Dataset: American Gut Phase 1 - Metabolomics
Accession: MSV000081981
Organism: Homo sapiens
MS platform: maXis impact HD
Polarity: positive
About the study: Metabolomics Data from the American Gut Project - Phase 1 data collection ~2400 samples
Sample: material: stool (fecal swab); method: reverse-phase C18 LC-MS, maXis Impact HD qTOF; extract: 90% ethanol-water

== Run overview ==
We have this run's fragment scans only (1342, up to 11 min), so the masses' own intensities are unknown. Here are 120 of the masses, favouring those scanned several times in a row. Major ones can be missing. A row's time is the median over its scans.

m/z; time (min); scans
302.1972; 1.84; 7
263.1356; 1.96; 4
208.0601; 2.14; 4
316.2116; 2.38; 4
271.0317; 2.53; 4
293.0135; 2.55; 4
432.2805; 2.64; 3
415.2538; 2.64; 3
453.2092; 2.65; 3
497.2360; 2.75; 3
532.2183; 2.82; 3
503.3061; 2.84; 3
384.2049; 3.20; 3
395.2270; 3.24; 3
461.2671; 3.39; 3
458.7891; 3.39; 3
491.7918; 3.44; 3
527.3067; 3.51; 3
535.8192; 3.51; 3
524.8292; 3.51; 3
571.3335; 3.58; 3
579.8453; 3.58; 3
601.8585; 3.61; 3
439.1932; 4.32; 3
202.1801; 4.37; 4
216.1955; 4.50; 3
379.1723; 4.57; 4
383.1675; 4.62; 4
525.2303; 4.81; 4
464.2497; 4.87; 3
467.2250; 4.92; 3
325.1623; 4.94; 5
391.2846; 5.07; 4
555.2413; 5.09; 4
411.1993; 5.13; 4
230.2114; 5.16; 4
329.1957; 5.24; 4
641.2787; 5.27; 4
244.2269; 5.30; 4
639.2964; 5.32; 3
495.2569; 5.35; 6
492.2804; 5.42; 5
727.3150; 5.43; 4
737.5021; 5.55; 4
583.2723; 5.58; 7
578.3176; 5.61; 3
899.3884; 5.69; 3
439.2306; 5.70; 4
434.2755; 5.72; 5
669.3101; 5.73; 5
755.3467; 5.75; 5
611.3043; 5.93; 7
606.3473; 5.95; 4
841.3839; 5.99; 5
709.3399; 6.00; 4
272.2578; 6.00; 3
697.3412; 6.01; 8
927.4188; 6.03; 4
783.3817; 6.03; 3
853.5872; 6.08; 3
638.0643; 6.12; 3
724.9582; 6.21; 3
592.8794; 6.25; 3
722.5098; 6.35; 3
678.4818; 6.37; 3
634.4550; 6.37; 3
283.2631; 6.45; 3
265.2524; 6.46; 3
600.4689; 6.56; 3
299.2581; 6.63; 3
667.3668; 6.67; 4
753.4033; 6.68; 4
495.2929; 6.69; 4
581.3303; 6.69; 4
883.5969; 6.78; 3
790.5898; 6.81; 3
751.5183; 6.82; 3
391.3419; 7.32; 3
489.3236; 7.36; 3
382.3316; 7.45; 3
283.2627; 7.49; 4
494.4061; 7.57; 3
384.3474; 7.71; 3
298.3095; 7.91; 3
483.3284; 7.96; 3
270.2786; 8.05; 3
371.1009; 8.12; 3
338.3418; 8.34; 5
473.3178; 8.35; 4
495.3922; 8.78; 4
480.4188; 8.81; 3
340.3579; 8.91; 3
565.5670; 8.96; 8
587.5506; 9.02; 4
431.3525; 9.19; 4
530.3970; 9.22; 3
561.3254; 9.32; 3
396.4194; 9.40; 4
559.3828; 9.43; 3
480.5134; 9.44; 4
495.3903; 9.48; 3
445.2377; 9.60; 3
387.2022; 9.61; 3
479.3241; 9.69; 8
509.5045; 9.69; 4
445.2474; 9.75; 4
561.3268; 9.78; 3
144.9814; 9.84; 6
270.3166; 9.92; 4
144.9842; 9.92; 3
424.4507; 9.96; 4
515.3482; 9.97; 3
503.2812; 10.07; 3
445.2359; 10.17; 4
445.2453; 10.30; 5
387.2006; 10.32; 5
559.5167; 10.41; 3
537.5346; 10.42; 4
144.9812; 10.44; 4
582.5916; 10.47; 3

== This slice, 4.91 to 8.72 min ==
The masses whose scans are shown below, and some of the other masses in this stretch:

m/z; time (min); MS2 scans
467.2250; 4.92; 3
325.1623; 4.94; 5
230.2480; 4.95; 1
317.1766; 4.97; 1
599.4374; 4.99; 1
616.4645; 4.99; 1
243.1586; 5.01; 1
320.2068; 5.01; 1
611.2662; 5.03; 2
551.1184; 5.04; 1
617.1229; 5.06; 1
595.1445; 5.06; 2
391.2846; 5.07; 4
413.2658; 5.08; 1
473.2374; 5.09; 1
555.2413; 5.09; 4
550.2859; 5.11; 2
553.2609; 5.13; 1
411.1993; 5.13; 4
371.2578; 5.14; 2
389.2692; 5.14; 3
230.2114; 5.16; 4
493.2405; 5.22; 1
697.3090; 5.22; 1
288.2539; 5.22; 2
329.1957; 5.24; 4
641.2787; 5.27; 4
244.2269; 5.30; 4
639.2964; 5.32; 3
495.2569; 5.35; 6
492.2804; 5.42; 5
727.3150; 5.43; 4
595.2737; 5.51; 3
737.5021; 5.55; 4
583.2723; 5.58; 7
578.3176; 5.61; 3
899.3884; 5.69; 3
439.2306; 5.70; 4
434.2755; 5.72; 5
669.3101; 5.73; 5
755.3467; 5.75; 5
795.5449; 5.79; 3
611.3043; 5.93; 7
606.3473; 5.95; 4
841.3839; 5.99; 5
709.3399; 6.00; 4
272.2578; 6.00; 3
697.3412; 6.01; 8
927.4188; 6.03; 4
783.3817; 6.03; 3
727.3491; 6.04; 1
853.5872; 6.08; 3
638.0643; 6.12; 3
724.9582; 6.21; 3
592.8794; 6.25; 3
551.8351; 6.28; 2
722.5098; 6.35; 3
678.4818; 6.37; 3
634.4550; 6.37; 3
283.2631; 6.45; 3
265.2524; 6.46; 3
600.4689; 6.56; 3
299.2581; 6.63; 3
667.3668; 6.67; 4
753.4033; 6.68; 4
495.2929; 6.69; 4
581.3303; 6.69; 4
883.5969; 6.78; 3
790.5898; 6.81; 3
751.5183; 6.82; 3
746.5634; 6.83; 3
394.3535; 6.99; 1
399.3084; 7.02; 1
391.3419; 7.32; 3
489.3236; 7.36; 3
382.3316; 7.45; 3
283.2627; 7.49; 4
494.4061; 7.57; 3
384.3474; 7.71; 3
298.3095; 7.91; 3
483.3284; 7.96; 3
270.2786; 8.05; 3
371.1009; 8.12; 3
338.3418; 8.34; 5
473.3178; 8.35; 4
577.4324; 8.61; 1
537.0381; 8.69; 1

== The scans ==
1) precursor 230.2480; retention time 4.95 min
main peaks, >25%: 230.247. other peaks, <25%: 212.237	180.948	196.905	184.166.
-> Losses from the precursor: H2O to 212.237. Likely formula C14H31NO ([M+H]+, ion C14H32NO+).

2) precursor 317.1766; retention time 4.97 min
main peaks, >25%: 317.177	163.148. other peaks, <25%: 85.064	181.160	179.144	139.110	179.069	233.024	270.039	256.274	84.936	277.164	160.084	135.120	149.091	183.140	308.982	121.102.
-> Fragments with one fitting formula: 163.148 C12H19+, 121.102 C9H13+. Formula: undetermined. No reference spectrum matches.

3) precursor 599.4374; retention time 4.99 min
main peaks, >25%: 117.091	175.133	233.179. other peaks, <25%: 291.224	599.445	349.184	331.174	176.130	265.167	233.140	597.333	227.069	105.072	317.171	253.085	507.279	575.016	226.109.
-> Tentatively PPG (10), CC(O)COC(C)COC(C)COC(C)COC(C)COC(C)COC(C)COC(C)COC(C)COC(C)CO (C30H62O11, [M+H]+).

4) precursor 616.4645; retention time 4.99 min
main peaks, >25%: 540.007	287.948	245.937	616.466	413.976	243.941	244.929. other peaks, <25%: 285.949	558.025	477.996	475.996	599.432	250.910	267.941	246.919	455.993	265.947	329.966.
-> Comes out with scan 3, and together they fit one molecule, C30H62O11, as [M+H]+ there and [M+NH4]+ here. The ion is then C30H66NO11+.

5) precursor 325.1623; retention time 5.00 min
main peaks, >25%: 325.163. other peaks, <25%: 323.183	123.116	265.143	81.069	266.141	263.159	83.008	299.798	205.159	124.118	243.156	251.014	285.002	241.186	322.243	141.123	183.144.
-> Ion formula probably C15H26NaO6+. A better scan would help confirm this.

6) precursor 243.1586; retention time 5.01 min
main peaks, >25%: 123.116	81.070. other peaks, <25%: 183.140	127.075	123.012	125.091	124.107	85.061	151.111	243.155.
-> Likely formula C13H22O4 ([M+H]+, ion C13H23O4+). (p = 0.90)

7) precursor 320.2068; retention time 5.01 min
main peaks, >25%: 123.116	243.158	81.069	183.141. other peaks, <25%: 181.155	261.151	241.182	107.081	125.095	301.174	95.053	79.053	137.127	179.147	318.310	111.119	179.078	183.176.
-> Ion formula probably C15H30NO6+. This ion alone may not settle the call.

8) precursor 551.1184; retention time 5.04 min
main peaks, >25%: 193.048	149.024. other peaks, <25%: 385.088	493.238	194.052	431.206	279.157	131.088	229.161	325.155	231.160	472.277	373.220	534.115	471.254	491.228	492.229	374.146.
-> Ion formula probably C28H23O12+. A better scan would help confirm this.

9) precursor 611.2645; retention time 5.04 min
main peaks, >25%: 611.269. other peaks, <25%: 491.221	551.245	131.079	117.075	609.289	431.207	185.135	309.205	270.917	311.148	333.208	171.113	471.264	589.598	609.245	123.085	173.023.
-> Formula: undetermined. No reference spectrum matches.

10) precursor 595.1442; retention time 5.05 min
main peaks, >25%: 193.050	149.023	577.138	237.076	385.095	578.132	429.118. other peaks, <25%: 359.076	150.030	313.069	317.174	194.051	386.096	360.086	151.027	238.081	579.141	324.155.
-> Tentatively O=C(O)c1ccc(C(=O)OCCOC(=O)c2ccc(C(=O)OCCOC(=O)c3ccc(C(=O)OCCO)cc3)cc2)cc1 (C30H26O13, [M+H]+). (p = 0.58).
Chance of each structure for C30H26O13 [M+H]+:
  0.58 O=C(O)c1ccc(C(=O)OCCOC(=O)c2ccc(C(=O)OCCOC(=O)c3ccc(C(=O)OCCO)cc3)cc2)cc1
  0.42 other

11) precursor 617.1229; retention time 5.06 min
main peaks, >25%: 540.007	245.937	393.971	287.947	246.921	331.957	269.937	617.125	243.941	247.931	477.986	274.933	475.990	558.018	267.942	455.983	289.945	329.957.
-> Appears at about the same time as scan 10, and the two masses fit one molecule, C30H26O13, as [M+H]+ there and [M+Na]+ here. The ion is then C30H26NaO13+.

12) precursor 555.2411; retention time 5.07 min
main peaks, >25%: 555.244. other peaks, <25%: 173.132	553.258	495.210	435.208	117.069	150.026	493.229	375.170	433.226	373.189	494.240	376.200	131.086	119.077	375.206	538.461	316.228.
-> Ion formula probably C25H40NaO12+. A better scan would help confirm this.

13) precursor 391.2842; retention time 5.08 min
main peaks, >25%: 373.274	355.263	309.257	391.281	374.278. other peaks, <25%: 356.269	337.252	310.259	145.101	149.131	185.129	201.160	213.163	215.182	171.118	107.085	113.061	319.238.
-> C24H38O4, [M+H]+: 12-Ketolithocholic acid or an isomer (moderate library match). CC(CCC(=O)O)C1CCC2C3CCC4CC(O)CCC4(C)C3CC(=O)C12C

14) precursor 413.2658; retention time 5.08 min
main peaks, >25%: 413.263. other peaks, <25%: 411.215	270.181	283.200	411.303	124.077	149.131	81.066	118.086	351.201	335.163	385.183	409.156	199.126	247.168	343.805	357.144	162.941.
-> Elutes with scan 13, and the two masses fit one molecule, C24H38O4, as [M+H]+ there and [M+Na]+ here. The ion is then C24H38NaO4+.

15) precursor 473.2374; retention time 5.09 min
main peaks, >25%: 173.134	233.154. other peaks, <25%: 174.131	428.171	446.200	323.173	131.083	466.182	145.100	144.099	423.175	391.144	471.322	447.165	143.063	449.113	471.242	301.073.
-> Ion formula probably C23H37O10+. A better scan would help confirm this.

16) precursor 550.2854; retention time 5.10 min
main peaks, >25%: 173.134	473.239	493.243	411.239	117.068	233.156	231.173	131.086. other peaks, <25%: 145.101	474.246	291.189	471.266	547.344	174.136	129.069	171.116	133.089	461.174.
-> Ion formula probably C25H44NO12+.

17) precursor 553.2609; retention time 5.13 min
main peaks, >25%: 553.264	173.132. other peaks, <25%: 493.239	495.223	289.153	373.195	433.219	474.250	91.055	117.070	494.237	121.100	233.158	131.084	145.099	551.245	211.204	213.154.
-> Losses from the precursor: C2H4O2 to 493.239, C6H12O6 to 373.195. Ion formula probably C26H42NaO11+.

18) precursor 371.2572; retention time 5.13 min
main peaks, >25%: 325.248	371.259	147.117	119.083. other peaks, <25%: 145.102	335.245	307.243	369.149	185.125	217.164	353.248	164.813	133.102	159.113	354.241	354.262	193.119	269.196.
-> Ion formula probably C24H35O3+.

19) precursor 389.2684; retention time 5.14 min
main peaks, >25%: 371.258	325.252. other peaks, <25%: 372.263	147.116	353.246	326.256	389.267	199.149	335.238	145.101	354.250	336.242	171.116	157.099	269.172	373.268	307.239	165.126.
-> Losses from the precursor: H2O to 371.258, 2 H2O to 353.246, CH2O2 + H2O to 325.252. Tentatively 3,12-Diketocholanic acid, CC(CCC(=O)O)C1CCC2C3CCC4CC(=O)CCC4(C)C3CC(=O)C12C or a related isomer (C24H36O4, [M+H]+). (p = 0.51). Likely class: Steroids and steroid derivatives.
Chance of each structure for C24H36O4 [M+H]+:
  0.32 3,12-Diketocholanic acid, CC(CCC(=O)O)C1CCC2C3CCC4CC(=O)CCC4(C)C3CC(=O)C12C
  0.05 7,12-Dioxo-5beta-cholan-24-oic acid, CC(CCC(=O)O)C1CCC2C3C(=O)CC4CCCCC4(C)C3CC(=O)C12C
  0.63 other

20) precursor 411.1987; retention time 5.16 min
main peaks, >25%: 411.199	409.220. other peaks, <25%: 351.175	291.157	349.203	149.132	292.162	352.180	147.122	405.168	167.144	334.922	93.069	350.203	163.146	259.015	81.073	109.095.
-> Ion formula probably C19H32NaO8+.

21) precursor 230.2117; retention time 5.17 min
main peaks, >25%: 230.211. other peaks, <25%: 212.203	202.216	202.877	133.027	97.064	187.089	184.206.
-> Losses from the precursor: CO to 202.216. The ion is C13H28NO2+. A better scan would help confirm this.

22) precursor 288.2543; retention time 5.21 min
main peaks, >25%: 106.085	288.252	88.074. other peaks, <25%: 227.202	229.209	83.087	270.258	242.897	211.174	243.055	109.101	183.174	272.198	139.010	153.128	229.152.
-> The ion is C16H34NO3+. A better scan would help confirm this.

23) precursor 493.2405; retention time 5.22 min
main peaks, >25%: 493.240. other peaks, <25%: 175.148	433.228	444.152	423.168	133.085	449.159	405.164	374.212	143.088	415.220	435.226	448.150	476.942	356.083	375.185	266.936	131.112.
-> Ion formula probably C24H38NaO9+. A better scan would help confirm this.

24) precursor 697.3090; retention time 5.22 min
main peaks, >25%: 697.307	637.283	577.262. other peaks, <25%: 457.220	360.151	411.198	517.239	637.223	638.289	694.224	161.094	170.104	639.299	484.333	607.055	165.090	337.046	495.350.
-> Ion formula probably C32H50NaO15+. A better scan would help confirm this. (p = 0.67)

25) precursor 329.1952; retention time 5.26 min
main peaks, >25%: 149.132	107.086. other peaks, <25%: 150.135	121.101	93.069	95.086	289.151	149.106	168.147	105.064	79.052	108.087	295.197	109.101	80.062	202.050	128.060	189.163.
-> Losses from the precursor: C6H12O6 to 149.132. Likely formula C17H28O6 ([M+H]+, ion C17H29O6+). (p = 0.87) Likely class: Carboxylic acids and derivatives.

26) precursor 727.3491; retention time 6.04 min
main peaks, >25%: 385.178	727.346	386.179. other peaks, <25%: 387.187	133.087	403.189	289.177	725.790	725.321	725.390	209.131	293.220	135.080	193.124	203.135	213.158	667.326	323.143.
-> Fragments with one fitting formula: 135.080 C9H11O+, 133.087 C6H13O3+. Formula: undetermined. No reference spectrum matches.

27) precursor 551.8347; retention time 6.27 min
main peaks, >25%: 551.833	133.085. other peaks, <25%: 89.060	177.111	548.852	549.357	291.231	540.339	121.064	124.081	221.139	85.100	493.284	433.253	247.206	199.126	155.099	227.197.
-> Fragments with one fitting formula: 89.060 C4H9O2+, 85.100 C6H13+. Commonly read as 89.060 (polyethylene glycol unit), though other structures fit. Formula: undetermined. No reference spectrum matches.

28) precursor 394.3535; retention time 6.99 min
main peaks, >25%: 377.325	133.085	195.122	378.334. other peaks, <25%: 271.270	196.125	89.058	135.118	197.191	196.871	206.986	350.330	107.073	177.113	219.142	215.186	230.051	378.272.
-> Losses from the precursor: NH3 to 377.325. Tentatively 2-[2-[2-(2-tridecoxyethoxy)ethoxy]ethoxy]ethanol, CCCCCCCCCCCCCOCCOCCOCCOCCO or a related isomer (C21H44O5, [M+NH4]+). (p = 0.57) Likely class: Organooxygen compounds. A better scan would help confirm this.

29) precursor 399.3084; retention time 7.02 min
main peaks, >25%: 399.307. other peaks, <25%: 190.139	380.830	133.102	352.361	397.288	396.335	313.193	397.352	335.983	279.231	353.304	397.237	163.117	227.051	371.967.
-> Elutes with scan 28, and together they fit one molecule, C21H44O5, as [M+NH4]+ there and [M+Na]+ here. So this ion is probably C21H44NaO5+.

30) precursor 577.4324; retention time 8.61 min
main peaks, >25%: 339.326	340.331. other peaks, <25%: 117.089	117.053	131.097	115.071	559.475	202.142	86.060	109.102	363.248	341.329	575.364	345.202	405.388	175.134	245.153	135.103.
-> Fragments with one fitting formula: 109.102 C8H13+, 86.060 C4H8NO+. Formula: undetermined. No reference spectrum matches.

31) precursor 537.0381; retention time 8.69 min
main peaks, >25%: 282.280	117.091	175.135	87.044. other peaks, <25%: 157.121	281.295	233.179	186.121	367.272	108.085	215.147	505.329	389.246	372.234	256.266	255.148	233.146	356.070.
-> Fragments with one fitting formula: 117.091 C6H13O2+, 87.044 C4H7O2+. Formula: undetermined. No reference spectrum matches.

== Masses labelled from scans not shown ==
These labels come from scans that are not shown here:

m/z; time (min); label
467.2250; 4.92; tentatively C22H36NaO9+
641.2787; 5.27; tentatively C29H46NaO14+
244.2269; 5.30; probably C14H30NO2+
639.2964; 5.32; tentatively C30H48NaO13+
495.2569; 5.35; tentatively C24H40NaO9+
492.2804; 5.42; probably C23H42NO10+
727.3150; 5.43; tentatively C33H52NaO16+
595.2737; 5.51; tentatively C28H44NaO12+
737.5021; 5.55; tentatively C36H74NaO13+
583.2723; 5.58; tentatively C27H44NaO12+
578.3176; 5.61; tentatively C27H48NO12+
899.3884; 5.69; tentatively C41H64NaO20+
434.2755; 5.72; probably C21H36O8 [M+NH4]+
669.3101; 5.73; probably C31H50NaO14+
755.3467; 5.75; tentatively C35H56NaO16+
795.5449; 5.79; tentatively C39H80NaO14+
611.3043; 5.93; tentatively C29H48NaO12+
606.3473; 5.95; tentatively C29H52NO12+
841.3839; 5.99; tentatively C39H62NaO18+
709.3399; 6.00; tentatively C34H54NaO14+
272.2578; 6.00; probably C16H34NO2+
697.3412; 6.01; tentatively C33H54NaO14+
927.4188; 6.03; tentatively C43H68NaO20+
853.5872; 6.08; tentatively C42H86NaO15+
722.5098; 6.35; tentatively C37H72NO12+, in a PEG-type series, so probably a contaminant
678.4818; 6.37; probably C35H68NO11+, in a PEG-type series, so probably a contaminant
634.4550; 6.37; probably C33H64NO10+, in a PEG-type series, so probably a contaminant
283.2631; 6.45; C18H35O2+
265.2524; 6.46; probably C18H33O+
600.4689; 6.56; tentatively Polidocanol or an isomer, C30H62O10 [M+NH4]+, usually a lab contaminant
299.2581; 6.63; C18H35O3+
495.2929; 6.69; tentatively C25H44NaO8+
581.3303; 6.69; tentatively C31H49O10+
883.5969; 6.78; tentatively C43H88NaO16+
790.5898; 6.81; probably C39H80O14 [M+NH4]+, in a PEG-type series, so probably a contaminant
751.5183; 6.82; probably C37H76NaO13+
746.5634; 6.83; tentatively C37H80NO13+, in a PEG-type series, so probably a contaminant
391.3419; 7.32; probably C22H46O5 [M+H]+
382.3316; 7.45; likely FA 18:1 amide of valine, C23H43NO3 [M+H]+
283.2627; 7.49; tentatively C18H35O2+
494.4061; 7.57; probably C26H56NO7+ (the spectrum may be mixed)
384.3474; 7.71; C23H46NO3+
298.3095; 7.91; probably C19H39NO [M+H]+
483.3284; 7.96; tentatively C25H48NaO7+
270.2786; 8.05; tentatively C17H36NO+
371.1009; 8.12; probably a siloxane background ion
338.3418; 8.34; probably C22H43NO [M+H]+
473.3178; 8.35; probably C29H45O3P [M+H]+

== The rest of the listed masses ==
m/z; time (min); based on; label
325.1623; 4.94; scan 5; tentatively C15H26NaO6+
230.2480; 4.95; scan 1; probably C14H31NO [M+H]+
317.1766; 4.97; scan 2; no label
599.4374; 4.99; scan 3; tentatively PPG (10), C30H62O11 [M+H]+, usually a lab contaminant
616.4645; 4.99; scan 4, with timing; probably [M+NH4]+ of the molecule that gives 599.4374 (tentatively PPG (10)), usually a lab contaminant
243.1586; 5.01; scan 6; probably C13H22O4 [M+H]+
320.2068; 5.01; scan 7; tentatively C15H30NO6+
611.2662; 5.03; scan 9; no label
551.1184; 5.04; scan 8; tentatively C28H23O12+
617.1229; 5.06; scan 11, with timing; probably [M+Na]+ of the molecule that gives 595.1445 (C30H26O13), usually a lab contaminant
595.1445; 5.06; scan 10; tentatively O=C(O)c1ccc(C(=O)OCCOC(=O)c2ccc(C(=O)OCCOC(=O)c3ccc(C(=O)OCCO)cc3)cc2)cc1, C30H26O13 [M+H]+, usually a lab contaminant
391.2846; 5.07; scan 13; tentatively 12-Ketolithocholic acid or an isomer, C24H38O4 [M+H]+
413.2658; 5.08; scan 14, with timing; probably [M+Na]+ of the molecule that gives 391.2846 (tentatively 12-Ketolithocholic acid or an isomer)
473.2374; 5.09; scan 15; tentatively C23H37O10+
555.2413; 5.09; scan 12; tentatively C25H40NaO12+
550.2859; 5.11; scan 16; tentatively C25H44NO12+
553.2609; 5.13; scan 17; tentatively C26H42NaO11+
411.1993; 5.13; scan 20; tentatively C19H32NaO8+
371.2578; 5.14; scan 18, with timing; probably [M+H-H2O]+ of the molecule that gives 389.2692 (tentatively 3,12-Diketocholanic acid or an isomer)
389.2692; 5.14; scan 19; tentatively 3,12-Diketocholanic acid or an isomer, C24H36O4 [M+H]+
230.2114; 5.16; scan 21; probably C13H28NO2+
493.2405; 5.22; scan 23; tentatively C24H38NaO9+
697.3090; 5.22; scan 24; tentatively C32H50NaO15+
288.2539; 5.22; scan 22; probably C16H34NO3+
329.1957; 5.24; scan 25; probably C17H28O6 [M+H]+
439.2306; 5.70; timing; probably [M+Na]+ of the molecule that gives 434.2755 (C21H36O8)
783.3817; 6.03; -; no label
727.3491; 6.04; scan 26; no label
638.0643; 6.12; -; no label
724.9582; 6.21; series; likely a PEG-type polymer or detergent, one of a series 44.026 Da apart in neutral mass
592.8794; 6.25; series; likely a PEG-type polymer or detergent, one of a series 44.026 Da apart in neutral mass
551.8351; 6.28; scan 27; no label
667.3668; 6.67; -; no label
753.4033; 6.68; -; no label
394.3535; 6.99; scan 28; tentatively 2-[2-[2-(2-tridecoxyethoxy)ethoxy]ethoxy]ethanol or an isomer, C21H44O5 [M+NH4]+, usually a lab contaminant
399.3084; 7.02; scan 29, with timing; probably [M+Na]+ of the molecule that gives 394.3535 (C21H44O5), usually a lab contaminant
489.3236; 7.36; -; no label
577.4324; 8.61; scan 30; no label
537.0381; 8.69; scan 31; no label

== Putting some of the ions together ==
- At 4.99 min, 2 masses probably come from one molecule, tentatively PPG (10) (C30H62O11), usually a lab contaminant: 599.4374 [M+H]+ and 616.4645 [M+NH4]+.
- At 5.06 min, 2 masses probably come from one molecule, tentatively O=C(O)c1ccc(C(=O)OCCOC(=O)c2ccc(C(=O)OCCOC(=O)c3ccc(C(=O)OCCO)cc3)cc2)cc1 (C30H26O13), usually a lab contaminant: 595.1445 [M+H]+ and 617.1229 [M+Na]+.
- At 5.07 min, 2 masses probably come from one molecule, tentatively 12-Ketolithocholic acid or an isomer (C24H38O4): 391.2846 [M+H]+ and 413.2658 [M+Na]+.
- At 5.14 min, 2 masses probably come from one molecule, tentatively 3,12-Diketocholanic acid or an isomer (C24H36O4): 389.2692 [M+H]+ and 371.2578 [M+H-H2O]+.
- At 5.72 min, 2 masses probably come from one molecule, C21H36O8: 434.2755 [M+NH4]+ and 439.2306 [M+Na]+.
- At 6.99 min, 2 masses probably come from one molecule, tentatively 2-[2-[2-(2-tridecoxyethoxy)ethoxy]ethoxy]ethanol or an isomer (C21H44O5), usually a lab contaminant: 394.3535 [M+NH4]+ and 399.3084 [M+Na]+.